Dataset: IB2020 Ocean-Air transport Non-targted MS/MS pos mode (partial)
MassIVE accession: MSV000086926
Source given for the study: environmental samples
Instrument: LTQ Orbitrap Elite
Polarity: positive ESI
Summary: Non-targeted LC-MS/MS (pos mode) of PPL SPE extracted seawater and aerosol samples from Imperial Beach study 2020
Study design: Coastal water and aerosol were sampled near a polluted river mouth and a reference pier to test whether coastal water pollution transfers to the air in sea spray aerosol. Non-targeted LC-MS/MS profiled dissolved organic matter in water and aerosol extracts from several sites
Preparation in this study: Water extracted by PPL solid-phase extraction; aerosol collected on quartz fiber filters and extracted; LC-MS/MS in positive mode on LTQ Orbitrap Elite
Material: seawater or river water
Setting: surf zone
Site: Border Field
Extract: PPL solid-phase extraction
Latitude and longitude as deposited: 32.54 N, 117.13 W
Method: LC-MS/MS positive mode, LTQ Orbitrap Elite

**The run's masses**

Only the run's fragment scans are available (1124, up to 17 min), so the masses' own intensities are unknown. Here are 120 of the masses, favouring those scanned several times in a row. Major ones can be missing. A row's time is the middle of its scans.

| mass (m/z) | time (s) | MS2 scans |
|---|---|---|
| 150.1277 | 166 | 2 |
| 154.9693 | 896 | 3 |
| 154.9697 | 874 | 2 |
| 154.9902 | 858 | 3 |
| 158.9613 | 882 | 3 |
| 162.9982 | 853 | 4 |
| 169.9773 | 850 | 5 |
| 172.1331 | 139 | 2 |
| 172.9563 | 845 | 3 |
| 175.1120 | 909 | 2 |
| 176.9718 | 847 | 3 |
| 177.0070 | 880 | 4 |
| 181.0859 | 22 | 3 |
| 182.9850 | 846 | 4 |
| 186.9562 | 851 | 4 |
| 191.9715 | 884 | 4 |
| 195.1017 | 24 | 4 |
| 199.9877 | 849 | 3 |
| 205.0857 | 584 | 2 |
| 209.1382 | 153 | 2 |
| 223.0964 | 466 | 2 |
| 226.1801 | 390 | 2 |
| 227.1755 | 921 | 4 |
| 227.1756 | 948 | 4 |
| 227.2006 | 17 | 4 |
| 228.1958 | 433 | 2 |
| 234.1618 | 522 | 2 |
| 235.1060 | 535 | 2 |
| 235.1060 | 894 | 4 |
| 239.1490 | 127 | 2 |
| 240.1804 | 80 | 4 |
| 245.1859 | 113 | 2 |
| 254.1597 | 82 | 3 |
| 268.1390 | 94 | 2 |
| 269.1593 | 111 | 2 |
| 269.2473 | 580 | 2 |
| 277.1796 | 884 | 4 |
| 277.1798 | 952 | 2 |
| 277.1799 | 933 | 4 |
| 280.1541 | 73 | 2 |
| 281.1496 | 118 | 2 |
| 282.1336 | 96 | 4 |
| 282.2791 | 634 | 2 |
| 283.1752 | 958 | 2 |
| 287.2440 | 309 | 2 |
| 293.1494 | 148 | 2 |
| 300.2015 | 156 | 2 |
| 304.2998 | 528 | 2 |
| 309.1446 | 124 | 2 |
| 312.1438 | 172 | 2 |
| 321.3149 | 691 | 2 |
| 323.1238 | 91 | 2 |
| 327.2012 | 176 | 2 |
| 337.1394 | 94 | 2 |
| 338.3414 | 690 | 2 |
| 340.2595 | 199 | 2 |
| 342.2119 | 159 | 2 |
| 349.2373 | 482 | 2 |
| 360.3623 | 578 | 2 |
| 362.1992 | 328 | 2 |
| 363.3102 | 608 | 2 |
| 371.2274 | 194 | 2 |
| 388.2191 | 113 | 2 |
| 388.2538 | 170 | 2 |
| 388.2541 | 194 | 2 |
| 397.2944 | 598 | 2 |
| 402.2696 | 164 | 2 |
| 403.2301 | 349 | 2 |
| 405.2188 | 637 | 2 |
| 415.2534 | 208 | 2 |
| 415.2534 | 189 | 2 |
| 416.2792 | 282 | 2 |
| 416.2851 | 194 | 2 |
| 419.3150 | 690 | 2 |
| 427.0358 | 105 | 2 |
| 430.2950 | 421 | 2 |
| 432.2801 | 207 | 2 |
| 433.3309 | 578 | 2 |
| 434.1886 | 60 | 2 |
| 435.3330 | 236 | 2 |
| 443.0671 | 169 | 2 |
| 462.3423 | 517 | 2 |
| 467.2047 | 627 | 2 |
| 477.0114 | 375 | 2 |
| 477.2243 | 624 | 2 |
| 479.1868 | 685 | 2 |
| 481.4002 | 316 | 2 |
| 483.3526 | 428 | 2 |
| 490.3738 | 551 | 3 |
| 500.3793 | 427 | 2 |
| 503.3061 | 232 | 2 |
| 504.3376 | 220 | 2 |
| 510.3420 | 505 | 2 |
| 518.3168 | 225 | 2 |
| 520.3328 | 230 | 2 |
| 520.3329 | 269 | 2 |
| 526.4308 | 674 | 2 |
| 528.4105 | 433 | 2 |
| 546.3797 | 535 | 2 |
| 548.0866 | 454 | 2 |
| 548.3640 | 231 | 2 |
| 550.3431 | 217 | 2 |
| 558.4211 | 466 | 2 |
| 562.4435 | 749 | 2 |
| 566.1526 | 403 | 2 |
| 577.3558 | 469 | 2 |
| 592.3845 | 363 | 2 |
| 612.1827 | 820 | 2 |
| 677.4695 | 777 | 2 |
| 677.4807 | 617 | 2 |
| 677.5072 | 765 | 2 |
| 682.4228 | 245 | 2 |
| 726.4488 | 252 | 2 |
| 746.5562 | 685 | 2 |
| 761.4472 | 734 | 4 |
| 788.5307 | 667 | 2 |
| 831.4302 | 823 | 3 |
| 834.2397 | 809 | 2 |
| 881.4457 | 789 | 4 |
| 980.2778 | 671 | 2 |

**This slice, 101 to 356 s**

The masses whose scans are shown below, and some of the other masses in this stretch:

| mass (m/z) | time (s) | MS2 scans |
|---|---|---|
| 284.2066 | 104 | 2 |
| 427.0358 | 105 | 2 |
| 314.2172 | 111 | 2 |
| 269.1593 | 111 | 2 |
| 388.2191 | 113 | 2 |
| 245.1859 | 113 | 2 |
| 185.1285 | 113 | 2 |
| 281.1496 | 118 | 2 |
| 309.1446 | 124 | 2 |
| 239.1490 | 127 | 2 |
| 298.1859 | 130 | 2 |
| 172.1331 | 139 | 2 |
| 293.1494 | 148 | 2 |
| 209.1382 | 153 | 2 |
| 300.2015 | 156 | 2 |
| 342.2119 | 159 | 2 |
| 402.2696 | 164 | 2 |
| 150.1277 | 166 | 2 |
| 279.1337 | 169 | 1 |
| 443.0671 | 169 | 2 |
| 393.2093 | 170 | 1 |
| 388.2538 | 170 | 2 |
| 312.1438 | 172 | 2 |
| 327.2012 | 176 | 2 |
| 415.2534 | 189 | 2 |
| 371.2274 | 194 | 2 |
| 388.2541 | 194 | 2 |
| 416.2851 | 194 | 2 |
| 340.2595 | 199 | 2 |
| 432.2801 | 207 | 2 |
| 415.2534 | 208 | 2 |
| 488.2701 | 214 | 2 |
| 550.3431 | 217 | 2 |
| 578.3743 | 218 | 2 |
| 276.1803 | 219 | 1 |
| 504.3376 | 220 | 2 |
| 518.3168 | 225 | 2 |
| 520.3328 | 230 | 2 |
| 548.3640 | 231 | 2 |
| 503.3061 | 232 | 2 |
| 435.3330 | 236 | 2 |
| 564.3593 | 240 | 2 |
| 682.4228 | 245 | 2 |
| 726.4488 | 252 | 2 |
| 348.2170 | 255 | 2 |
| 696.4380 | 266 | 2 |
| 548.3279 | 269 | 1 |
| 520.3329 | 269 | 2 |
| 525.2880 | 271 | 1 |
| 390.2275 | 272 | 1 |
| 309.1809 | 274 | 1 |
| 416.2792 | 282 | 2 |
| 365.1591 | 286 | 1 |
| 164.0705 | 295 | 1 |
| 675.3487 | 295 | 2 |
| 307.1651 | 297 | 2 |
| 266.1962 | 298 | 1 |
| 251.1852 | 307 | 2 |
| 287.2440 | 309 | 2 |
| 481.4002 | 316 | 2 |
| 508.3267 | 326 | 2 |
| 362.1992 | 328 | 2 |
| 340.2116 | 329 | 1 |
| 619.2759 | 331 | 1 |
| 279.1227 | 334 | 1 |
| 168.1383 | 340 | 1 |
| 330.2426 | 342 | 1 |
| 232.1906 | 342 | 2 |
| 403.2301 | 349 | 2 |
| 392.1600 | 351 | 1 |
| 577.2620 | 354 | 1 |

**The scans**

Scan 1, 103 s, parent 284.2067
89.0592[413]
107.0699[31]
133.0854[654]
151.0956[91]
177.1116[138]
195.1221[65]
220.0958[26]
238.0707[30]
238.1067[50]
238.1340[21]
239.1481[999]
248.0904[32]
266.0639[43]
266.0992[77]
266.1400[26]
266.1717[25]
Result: Tentatively 3,6,9,12,15-Pentaoxaheptadecan-1-ol, CCOCCOCCOCCOCCOCCO (C12H26O6, [M+NH4]+). Confidence 0.53.
Fragment ions: 89.0592 C4H9O2+; 133.0854 C6H13O3+; 151.0956 C6H15O4+; 195.1221 C8H19O5+ (loss of C4H11NO); 239.1481 C10H23O6+ (loss of C2H7N)
Candidates for C12H26O6 [M+NH4]+, with the chance of each: 53% 3,6,9,12,15-Pentaoxaheptadecan-1-ol, CCOCCOCCOCCOCCOCCO; 47% other

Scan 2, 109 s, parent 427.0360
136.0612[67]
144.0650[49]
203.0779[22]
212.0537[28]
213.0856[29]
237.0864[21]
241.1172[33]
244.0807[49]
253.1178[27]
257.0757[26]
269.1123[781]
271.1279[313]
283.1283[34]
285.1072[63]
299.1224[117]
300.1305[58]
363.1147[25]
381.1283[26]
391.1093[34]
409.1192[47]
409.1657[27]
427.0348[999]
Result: Small ions: 144.0650 C6H10NO3+, 136.0612 C5H6N5+.

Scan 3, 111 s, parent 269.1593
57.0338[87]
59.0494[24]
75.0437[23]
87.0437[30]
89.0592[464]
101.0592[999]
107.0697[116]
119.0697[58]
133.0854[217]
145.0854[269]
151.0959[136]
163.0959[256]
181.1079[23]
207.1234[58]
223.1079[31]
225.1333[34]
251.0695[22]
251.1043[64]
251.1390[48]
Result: Candidate ion formulas, none certain: C11H25O7+ 0.81. Top candidate: [M+H]+ of C11H24O7. Under C11H25O7+: assigned ions: 163.0959 C7H15O4+, 151.0959 C6H15O4+, 145.0854 C7H13O3+, 133.0854 C6H13O3+, 119.0697 C5H11O3+, 107.0697 C4H11O3+, 101.0592 C5H9O2+, 89.0592 C4H9O2+, 57.0338 C3H5O+.

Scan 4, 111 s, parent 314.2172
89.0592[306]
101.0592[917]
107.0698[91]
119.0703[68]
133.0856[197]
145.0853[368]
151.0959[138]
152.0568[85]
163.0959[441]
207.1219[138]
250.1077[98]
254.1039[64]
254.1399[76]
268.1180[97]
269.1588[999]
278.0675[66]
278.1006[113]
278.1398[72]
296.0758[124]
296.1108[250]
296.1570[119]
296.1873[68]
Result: C13H32NO7+; most likely C13H28O7 as [M+NH4]+. No structure assigned. Confidence 0.81.
Fragment ions: 89.0592 C4H9O2+; 101.0592 C5H9O2+; 107.0698 C4H11O3+; 119.0703 C5H11O3+; 133.0856 C6H13O3+; 145.0853 C7H13O3+; 151.0959 C6H15O4+; 163.0959 C7H15O4+; 269.1588 C11H25O7+ (loss of C2H7N)

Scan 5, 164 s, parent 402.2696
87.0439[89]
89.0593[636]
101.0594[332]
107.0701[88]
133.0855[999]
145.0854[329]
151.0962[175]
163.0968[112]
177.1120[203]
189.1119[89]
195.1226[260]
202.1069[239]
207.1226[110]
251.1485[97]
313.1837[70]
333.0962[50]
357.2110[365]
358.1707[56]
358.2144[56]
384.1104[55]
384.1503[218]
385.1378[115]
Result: Ion formula C17H40NO9+; adduct and structure open. Confidence 0.90.
Fragment ions: 87.0439 C4H7O2+; 89.0593 C4H9O2+; 101.0594 C5H9O2+; 107.0701 C4H11O3+; 133.0855 C6H13O3+; 145.0854 C7H13O3+; 151.0962 C6H15O4+; 177.1120 C8H17O4+; 189.1119 C9H17O4+; 195.1226 C8H19O5+; 202.1069 C9H16NO4+; 207.1226 C9H19O5+; 313.1837 C13H29O8+ (loss of C4H11NO); 357.2110 C15H33O9+ (loss of C2H7N)

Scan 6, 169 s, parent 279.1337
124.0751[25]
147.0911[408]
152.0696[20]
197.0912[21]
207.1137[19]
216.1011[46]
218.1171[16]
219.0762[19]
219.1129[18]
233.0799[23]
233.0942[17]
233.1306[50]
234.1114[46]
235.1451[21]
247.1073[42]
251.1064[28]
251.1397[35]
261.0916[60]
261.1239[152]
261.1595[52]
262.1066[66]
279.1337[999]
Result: C14H19N2O4+; most likely C14H18N2O4 as [M+H]+. No structure assigned. Confidence 0.76.
Fragment ions: 124.0751 C7H10NO+; 147.0911 C9H11N2+; 152.0696 C8H10NO2+; 197.0912 C9H13N2O3+ (loss of C5H6O); 216.1011 C13H14NO2+ (loss of CH5NO2); 219.0762 C11H11N2O3+ (loss of C3H8O); 233.0799 C13H13O4+ (loss of CH6N2); 234.1114 C13H16NO3+ (loss of CH3NO); 247.1073 C13H15N2O3+ (loss of CH4O); 262.1066 C14H16NO4+ (loss of NH3); 279.1337 C14H19N2O4+ precursor

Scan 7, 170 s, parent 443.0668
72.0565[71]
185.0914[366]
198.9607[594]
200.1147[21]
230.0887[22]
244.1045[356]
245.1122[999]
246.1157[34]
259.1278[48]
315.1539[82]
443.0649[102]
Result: Candidate ion formulas, none certain: C18H20ClN2O7S+ 0.10.

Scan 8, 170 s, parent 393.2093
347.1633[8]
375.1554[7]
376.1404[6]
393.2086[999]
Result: Tentative composition C16H34NaO9+. Another ion of the same compound would help confirm this.

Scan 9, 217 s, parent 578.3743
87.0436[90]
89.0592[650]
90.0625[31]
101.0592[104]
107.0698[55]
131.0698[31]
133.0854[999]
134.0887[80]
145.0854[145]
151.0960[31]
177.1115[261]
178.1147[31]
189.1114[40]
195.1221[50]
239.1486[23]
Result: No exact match. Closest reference: undecaethylene glycol, OCCOCCOCCOCCOCCOCCOCCOCCOCCOCCOCCO ([M+NH4]+ 520.3328), shifted by +58.0419 (+C3H6O). Ion C25H56NO13+, neutral C25H52O13. The formula is firmer than the structure.
Fragment ions: 87.0436 C4H7O2+; 89.0592 C4H9O2+; 131.0698 C6H11O3+; 133.0854 C6H13O3+; 145.0854 C7H13O3+; 177.1115 C8H17O4+; 189.1114 C9H17O4+

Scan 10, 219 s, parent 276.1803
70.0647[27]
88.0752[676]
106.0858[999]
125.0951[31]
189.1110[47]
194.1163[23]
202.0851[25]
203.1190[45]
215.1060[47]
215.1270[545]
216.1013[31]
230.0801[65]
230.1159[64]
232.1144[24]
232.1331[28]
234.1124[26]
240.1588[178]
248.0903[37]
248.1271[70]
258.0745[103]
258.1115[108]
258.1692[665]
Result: C13H26NO5+; most likely C13H25NO5 as [M+H]+. No structure assigned. Confidence 0.97.
Fragment ions: 88.0752 C4H10NO+; 106.0858 C4H12NO2+; 189.1110 C9H17O4+ (loss of C4H9NO); 215.1270 C11H19O4+ (loss of C2H7NO); 240.1588 C13H22NO3+ (loss of 2 H2O); 258.1692 C13H24NO4+ (loss of H2O)
Candidates for C13H25NO5 [M+H]+, with the chance of each: 19% O=C(O)CCCCCCCC(=O)OCCNCCO (in silico); 5% O=C(O)CCCCCCCC(=O)N(CCO)CCO (in silico); 76% other

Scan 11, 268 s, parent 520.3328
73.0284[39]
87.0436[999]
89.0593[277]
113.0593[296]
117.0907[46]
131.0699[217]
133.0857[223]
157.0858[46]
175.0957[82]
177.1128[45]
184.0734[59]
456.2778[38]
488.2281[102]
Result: Likely undecaethylene glycol, OCCOCCOCCOCCOCCOCCOCCOCCOCCOCCOCCO (C22H46O12, [M+NH4]+). Confidence 0.70.
Fragment ions: 87.0436 C4H7O2+; 89.0593 C4H9O2+; 113.0593 C6H9O2+; 117.0907 C6H13O2+; 131.0699 C6H11O3+; 133.0857 C6H13O3+; 157.0858 C8H13O3+; 175.0957 C8H15O4+
Candidates for C22H46O12 [M+NH4]+, with the chance of each: 70% undecaethylene glycol, OCCOCCOCCOCCOCCOCCOCCOCCOCCOCCOCCO; 30% other

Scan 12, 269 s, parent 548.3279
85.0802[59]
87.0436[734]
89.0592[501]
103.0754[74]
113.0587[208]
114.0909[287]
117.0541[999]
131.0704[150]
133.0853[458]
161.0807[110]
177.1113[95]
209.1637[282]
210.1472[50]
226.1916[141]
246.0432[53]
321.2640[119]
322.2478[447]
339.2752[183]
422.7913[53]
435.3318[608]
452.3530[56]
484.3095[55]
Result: Ion formula C23H50NO13+; adduct and structure open. Confidence 0.93.
Fragment ions: 87.0436 C4H7O2+; 89.0592 C4H9O2+; 103.0754 C5H11O2+; 113.0587 C6H9O2+; 117.0541 C5H9O3+; 131.0704 C6H11O3+; 133.0853 C6H13O3+; 161.0807 C7H13O4+; 177.1113 C8H17O4+; 210.1472 C12H20NO2+; 321.2640 C20H35NO2+•; 322.2478 C20H34O3+•; 484.3095 C22H46NO10+ (loss of CH2O2 + H2O)

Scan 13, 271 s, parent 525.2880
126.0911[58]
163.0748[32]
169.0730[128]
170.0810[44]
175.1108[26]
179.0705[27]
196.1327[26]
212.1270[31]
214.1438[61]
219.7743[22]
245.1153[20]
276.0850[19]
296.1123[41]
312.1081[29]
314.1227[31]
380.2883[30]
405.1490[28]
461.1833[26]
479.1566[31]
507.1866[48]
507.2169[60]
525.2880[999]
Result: Comes out with scan 11, and the two masses fit one molecule, C22H46O12, as [M+NH4]+ there and [M+Na]+ here. The ion is then C22H46NaO12+.

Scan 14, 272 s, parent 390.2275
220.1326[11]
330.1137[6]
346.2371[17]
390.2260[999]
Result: Tentative composition C22H32NO5+. Confidence 0.85.
Fragment ions: 220.1326 C13H18NO2+; 346.2371 C21H32NO3+ (loss of CO2); 390.2260 C22H32NO5+ precursor

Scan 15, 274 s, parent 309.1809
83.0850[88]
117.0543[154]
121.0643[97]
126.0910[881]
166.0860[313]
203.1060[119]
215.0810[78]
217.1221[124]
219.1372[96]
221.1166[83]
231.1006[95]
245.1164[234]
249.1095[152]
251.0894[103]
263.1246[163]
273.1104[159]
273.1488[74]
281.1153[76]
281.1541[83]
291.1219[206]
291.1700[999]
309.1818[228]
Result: Ion formula C16H25N2O4+; adduct and structure open. Confidence 0.96.
Fragment ions: 83.0850 C6H11+; 117.0543 C5H9O3+; 121.0643 C8H9O+; 126.0910 C7H12NO+; 166.0860 C9H12NO2+; 203.1060 C13H15O2+; 217.1221 C14H17O2+ (loss of C2H8N2O2); 219.1372 C14H19O2+ (loss of C2H6N2O2); 221.1166 C13H17O3+ (loss of C3H8N2O); 231.1006 C14H15O3+; 245.1164 C15H17O3+; 291.1700 C16H23N2O3+ (loss of H2O); 309.1818 C16H25N2O4+ precursor

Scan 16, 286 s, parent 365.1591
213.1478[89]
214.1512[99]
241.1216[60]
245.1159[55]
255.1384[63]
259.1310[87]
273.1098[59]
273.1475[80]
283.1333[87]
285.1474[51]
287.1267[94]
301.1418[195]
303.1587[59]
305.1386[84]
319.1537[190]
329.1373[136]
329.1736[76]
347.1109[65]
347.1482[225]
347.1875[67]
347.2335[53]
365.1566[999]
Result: C19H25O7+; most likely C19H24O7 as [M+H]+. No structure assigned. Confidence 0.95.
Fragment ions: 213.1478 C12H21O3+; 241.1216 C16H17O2+; 245.1159 C15H17O3+; 259.1310 C16H19O3+; 273.1475 C17H21O3+ (loss of C2H4O4); 285.1474 C18H21O3+ (loss of CH4O4); 287.1267 C17H19O4+ (loss of C2H6O3); 301.1418 C18H21O4+ (loss of CH2O2 + H2O); 303.1587 C18H23O4+ (loss of CH2O3); 319.1537 C18H23O5+ (loss of CH2O2); 329.1373 C19H21O5+ (loss of 2 H2O); 347.1482 C19H23O6+ (loss of H2O); 365.1566 C19H25O7+ precursor

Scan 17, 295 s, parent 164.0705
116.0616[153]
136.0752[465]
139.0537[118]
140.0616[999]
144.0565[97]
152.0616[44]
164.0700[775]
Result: Tentative composition C9H10NO2+.

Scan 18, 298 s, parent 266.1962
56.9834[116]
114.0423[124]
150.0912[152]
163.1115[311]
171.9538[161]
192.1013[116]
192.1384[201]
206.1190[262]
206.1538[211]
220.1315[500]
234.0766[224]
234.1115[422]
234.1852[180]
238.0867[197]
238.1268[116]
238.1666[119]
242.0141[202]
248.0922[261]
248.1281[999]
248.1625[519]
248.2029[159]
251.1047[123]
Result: Tentative composition C12H28NO5+. The call may need more than this one scan.

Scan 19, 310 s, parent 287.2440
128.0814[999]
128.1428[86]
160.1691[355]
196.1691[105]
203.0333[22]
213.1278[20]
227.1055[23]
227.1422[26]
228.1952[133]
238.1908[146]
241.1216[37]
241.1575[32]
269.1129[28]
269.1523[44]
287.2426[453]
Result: C14H31N4O2+; most likely C14H30N4O2 as [M+H]+. No structure assigned. Confidence 0.94.
Fragment ions: 128.0814 C5H10N3O+; 128.1428 C8H18N+; 160.1691 C9H22NO+; 196.1691 C12H22NO+ (loss of C2H9N3O); 228.1952 C13H26NO2+ (loss of CH5N3); 238.1908 C13H24N3O+; 287.2426 C14H31N4O2+ precursor

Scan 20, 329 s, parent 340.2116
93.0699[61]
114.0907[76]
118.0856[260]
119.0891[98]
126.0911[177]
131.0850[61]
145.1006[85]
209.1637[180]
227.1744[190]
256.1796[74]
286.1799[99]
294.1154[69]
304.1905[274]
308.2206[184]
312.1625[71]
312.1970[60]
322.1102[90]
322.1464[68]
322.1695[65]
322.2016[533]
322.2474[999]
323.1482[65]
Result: Tentative composition C18H30NO5+.

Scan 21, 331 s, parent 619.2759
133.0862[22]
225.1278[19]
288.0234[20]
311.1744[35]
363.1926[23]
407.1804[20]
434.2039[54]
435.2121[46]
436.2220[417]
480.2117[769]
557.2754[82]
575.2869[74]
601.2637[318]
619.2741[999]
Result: C33H39N4O8+; most likely C33H38N4O8 as [M+H]+. No structure assigned. Confidence 0.92.
Fragment ions: 311.1744 C19H23N2O2+; 435.2121 C22H31N2O7+; 436.2220 C25H30N3O4+; 480.2117 C26H30N3O6+; 557.2754 C32H37N4O5+ (loss of CH2O3); 601.2637 C33H37N4O7+ (loss of H2O); 619.2741 C33H39N4O8+ precursor

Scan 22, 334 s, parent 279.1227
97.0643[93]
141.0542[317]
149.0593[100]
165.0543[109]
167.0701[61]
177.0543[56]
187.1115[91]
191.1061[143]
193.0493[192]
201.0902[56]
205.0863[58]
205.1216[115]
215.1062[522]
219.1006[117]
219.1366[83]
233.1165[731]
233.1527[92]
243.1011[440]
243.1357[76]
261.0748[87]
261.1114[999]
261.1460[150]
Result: Ion formula C15H19O5+; adduct and structure open. Confidence 1.00.
Fragment ions: 97.0643 C6H9O+; 141.0542 C7H9O3+; 149.0593 C9H9O2+; 165.0543 C9H9O3+; 167.0701 C9H11O3+; 177.0543 C10H9O3+; 187.1115 C13H15O+ (loss of C2H4O4); 191.1061 C12H15O2+ (loss of C3H4O3); 193.0493 C10H9O4+ (loss of C5H10O); 201.0902 C13H13O2+ (loss of C2H6O3); 205.1216 C13H17O2+ (loss of C2H2O3); 215.1062 C14H15O2+ (loss of CH2O2 + H2O); 219.1006 C13H15O3+ (loss of C2H4O2); 233.1165 C14H17O3+ (loss of CH2O2); 243.1011 C15H15O3+ (loss of 2 H2O); 261.1114 C15H17O4+ (loss of H2O)

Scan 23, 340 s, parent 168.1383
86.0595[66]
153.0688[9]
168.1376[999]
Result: Ion formula C10H18NO+; adduct and structure open. Confidence 1.00.
Fragment ions: 86.0595 C4H8NO+ (loss of C6H10); 168.1376 C10H18NO+ precursor

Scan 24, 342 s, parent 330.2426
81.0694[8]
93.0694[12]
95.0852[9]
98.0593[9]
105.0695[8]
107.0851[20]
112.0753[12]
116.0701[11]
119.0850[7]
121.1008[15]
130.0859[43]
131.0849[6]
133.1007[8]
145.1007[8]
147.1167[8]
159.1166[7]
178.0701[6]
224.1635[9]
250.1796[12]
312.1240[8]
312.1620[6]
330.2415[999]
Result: Tentative composition C21H32NO2+. Confidence 0.59.
Fragment ions: 81.0694 C6H9+; 93.0694 C7H9+; 95.0852 C7H11+; 98.0593 C5H8NO+; 105.0695 C8H9+; 107.0851 C8H11+; 112.0753 C6H10NO+; 116.0701 C5H10NO2+; 119.0850 C9H11+; 121.1008 C9H13+; 130.0859 C6H12NO2+; 131.0849 C10H11+; 133.1007 C10H13+; 145.1007 C11H13+; 147.1167 C11H15+; 159.1166 C12H15+; 224.1635 C13H22NO2+; 250.1796 C15H24NO2+ (loss of C6H8); 330.2415 C21H32NO2+ precursor

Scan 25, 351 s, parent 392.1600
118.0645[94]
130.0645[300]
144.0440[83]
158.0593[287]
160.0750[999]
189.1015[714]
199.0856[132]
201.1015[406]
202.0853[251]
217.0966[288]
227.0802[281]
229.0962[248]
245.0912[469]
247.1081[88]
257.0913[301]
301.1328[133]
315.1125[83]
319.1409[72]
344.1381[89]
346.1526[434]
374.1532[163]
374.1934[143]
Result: C22H22N3O4+; most likely C22H21N3O4 as [M+H]+. No structure assigned. Confidence 0.95.
Fragment ions: 118.0645 C8H8N+; 130.0645 C9H8N+; 144.0440 C9H6NO+; 158.0593 C10H8NO+; 160.0750 C10H10NO+; 189.1015 C11H13N2O+; 199.0856 C12H11N2O+; 201.1015 C12H13N2O+; 202.0853 C12H12NO2+; 217.0966 C12H13N2O2+; 227.0802 C13H11N2O2+; 229.0962 C13H13N2O2+; 245.0912 C13H13N2O3+; 257.0913 C14H13N2O3+; 301.1328 C20H17N2O+ (loss of C2H5NO3); 315.1125 C20H15N2O2+ (loss of C2H7NO2); 344.1381 C21H18N3O2+ (loss of CH4O2); 346.1526 C21H20N3O2+ (loss of CH2O2)
Candidates for C22H21N3O4 [M+H]+, with the chance of each: 23% N#CCCOc1ccc(C2OC(c3c[nH]c4ccccc34)C(=O)NC2CO)cc1; 13% N#CCCOc1ccc(C(O)C2COC(c3c[nH]c4ccccc34)C(=O)N2)cc1; 64% other

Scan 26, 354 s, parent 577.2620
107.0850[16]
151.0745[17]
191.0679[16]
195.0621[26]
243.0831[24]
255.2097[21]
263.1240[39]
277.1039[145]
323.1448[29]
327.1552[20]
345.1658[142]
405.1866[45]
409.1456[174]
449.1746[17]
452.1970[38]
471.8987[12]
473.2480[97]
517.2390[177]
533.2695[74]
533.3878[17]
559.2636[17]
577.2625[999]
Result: C28H42NaO11+; most likely C28H42O11 as [M+Na]+. No structure assigned. Confidence 0.93.
Fragment ions: 107.0850 C8H11+; 151.0745 C9H11O2+; 191.0679 C9H12NaO3+; 195.0621 C8H12NaO4+; 243.0831 C9H16NaO6+; 255.2097 C19H27+; 263.1240 C13H20NaO4+; 277.1039 C13H18NaO5+; 323.1448 C15H24NaO6+; 327.1552 C18H24NaO4+; 345.1658 C18H26NaO5+; 405.1866 C20H30NaO7+; 409.1456 C18H26NaO9+; 473.2480 C25H38NaO7+; 517.2390 C26H38NaO9+ (loss of C2H4O2); 533.2695 C27H42NaO9+ (loss of CO2); 577.2625 C28H42NaO11+ precursor

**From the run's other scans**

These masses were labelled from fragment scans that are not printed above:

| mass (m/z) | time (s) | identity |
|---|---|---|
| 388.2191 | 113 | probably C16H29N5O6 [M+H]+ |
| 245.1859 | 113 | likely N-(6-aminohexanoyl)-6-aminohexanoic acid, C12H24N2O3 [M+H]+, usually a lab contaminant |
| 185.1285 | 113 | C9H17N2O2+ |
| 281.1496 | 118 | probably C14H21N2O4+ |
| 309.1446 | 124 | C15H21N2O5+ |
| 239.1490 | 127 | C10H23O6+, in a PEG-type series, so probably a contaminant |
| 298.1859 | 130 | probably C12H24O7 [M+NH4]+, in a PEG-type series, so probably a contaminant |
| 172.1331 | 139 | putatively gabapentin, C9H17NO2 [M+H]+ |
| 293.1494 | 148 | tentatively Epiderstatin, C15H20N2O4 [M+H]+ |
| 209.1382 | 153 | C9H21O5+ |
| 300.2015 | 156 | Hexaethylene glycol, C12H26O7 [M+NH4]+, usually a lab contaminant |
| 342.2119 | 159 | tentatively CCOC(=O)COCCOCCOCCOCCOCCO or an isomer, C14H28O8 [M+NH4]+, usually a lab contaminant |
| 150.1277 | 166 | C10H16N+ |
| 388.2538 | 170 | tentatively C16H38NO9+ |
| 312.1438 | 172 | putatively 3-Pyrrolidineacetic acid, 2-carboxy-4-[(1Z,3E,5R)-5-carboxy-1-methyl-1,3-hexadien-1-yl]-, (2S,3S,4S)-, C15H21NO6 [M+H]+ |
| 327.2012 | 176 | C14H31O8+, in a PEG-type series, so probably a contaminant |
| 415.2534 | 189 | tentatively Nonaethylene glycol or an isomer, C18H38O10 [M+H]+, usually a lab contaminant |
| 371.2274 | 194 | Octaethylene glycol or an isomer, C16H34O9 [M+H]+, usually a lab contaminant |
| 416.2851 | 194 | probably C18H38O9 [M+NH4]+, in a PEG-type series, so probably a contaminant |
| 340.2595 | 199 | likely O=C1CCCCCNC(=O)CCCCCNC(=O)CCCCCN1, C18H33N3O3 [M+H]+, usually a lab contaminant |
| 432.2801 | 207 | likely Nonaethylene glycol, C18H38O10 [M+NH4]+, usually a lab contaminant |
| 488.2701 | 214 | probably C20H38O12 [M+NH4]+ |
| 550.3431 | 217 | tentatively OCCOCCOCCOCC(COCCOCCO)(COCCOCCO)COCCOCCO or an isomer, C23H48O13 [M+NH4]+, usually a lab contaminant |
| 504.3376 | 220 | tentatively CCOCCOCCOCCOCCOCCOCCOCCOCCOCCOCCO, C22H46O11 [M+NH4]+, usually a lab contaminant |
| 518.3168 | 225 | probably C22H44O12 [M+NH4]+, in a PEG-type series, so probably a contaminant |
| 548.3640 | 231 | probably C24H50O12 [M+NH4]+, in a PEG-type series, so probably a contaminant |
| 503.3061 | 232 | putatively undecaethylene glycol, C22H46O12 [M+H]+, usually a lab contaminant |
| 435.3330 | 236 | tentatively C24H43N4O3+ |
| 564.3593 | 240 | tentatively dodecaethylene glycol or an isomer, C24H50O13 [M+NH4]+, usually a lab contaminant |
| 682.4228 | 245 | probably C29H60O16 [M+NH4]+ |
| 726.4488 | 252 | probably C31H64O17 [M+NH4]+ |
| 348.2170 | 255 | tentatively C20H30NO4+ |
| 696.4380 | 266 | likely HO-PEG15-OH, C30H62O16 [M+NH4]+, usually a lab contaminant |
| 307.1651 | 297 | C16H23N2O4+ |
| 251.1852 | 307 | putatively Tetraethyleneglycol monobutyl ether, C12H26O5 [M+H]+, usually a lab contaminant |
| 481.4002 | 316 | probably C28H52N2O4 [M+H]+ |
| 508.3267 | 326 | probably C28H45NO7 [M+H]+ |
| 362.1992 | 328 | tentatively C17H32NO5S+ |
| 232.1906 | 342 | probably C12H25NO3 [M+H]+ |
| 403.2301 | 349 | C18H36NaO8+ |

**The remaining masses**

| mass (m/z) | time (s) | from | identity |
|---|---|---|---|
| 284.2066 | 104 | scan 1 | tentatively 3,6,9,12,15-Pentaoxaheptadecan-1-ol, C12H26O6 [M+NH4]+, usually a lab contaminant |
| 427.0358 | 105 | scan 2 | unlabelled |
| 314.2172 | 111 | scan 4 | probably C13H28O7 [M+NH4]+ |
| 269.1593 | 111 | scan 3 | unlabelled |
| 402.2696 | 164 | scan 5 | C17H40NO9+ |
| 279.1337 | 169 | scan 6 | probably C14H18N2O4 [M+H]+ |
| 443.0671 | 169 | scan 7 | unlabelled |
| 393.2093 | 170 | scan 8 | tentatively C16H34NaO9+ |
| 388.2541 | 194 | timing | probably [M+NH4]+ of the molecule that gives 371.2274 (Octaethylene glycol or an isomer), usually a lab contaminant |
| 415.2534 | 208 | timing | probably [M+H]+ of the molecule that gives 432.2801 (likely Nonaethylene glycol), usually a lab contaminant |
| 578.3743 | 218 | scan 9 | probably C25H52O13 [M+NH4]+ |
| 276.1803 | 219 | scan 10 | probably C13H25NO5 [M+H]+ |
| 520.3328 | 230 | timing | probably [M+NH4]+ of the molecule that gives 503.3061 (putatively undecaethylene glycol), usually a lab contaminant |
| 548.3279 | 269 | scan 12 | C23H50NO13+ |
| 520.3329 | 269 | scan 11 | likely undecaethylene glycol, C22H46O12 [M+NH4]+, usually a lab contaminant |
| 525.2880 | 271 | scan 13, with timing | probably [M+Na]+ of the molecule that gives 520.3329 (likely undecaethylene glycol), usually a lab contaminant |
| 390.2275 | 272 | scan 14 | tentatively C22H32NO5+ |
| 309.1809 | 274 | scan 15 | C16H25N2O4+ |
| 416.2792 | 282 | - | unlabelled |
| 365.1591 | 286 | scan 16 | probably C19H24O7 [M+H]+ |
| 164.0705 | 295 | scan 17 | tentatively C9H10NO2+ |
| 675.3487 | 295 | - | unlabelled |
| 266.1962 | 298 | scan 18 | tentatively C12H28NO5+ |
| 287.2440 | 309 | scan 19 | probably C14H30N4O2 [M+H]+ |
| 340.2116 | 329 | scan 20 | tentatively C18H30NO5+ |
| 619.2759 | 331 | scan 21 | probably C33H38N4O8 [M+H]+ |
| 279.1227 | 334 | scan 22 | C15H19O5+ |
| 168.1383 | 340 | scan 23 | C10H18NO+ |
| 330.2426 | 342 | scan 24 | tentatively C21H32NO2+ |
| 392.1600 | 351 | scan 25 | probably C22H21N3O4 [M+H]+ |
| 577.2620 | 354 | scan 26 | probably C28H42O11 [M+Na]+ |

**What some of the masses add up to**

- At 194 s, 2 masses probably come from one molecule, Octaethylene glycol or an isomer (C16H34O9), usually a lab contaminant: 371.2274 [M+H]+ and 388.2541 [M+NH4]+.
- At 207 s, 2 masses probably come from one molecule, likely Nonaethylene glycol (C18H38O10), usually a lab contaminant: 432.2801 [M+NH4]+ and 415.2534 [M+H]+.
- At 232 s, 2 masses probably come from one molecule, putatively undecaethylene glycol (C22H46O12), usually a lab contaminant: 503.3061 [M+H]+ and 520.3328 [M+NH4]+.
- At 269 s, 2 masses probably come from one molecule, likely undecaethylene glycol (C22H46O12), usually a lab contaminant: 520.3329 [M+NH4]+ and 525.2880 [M+Na]+.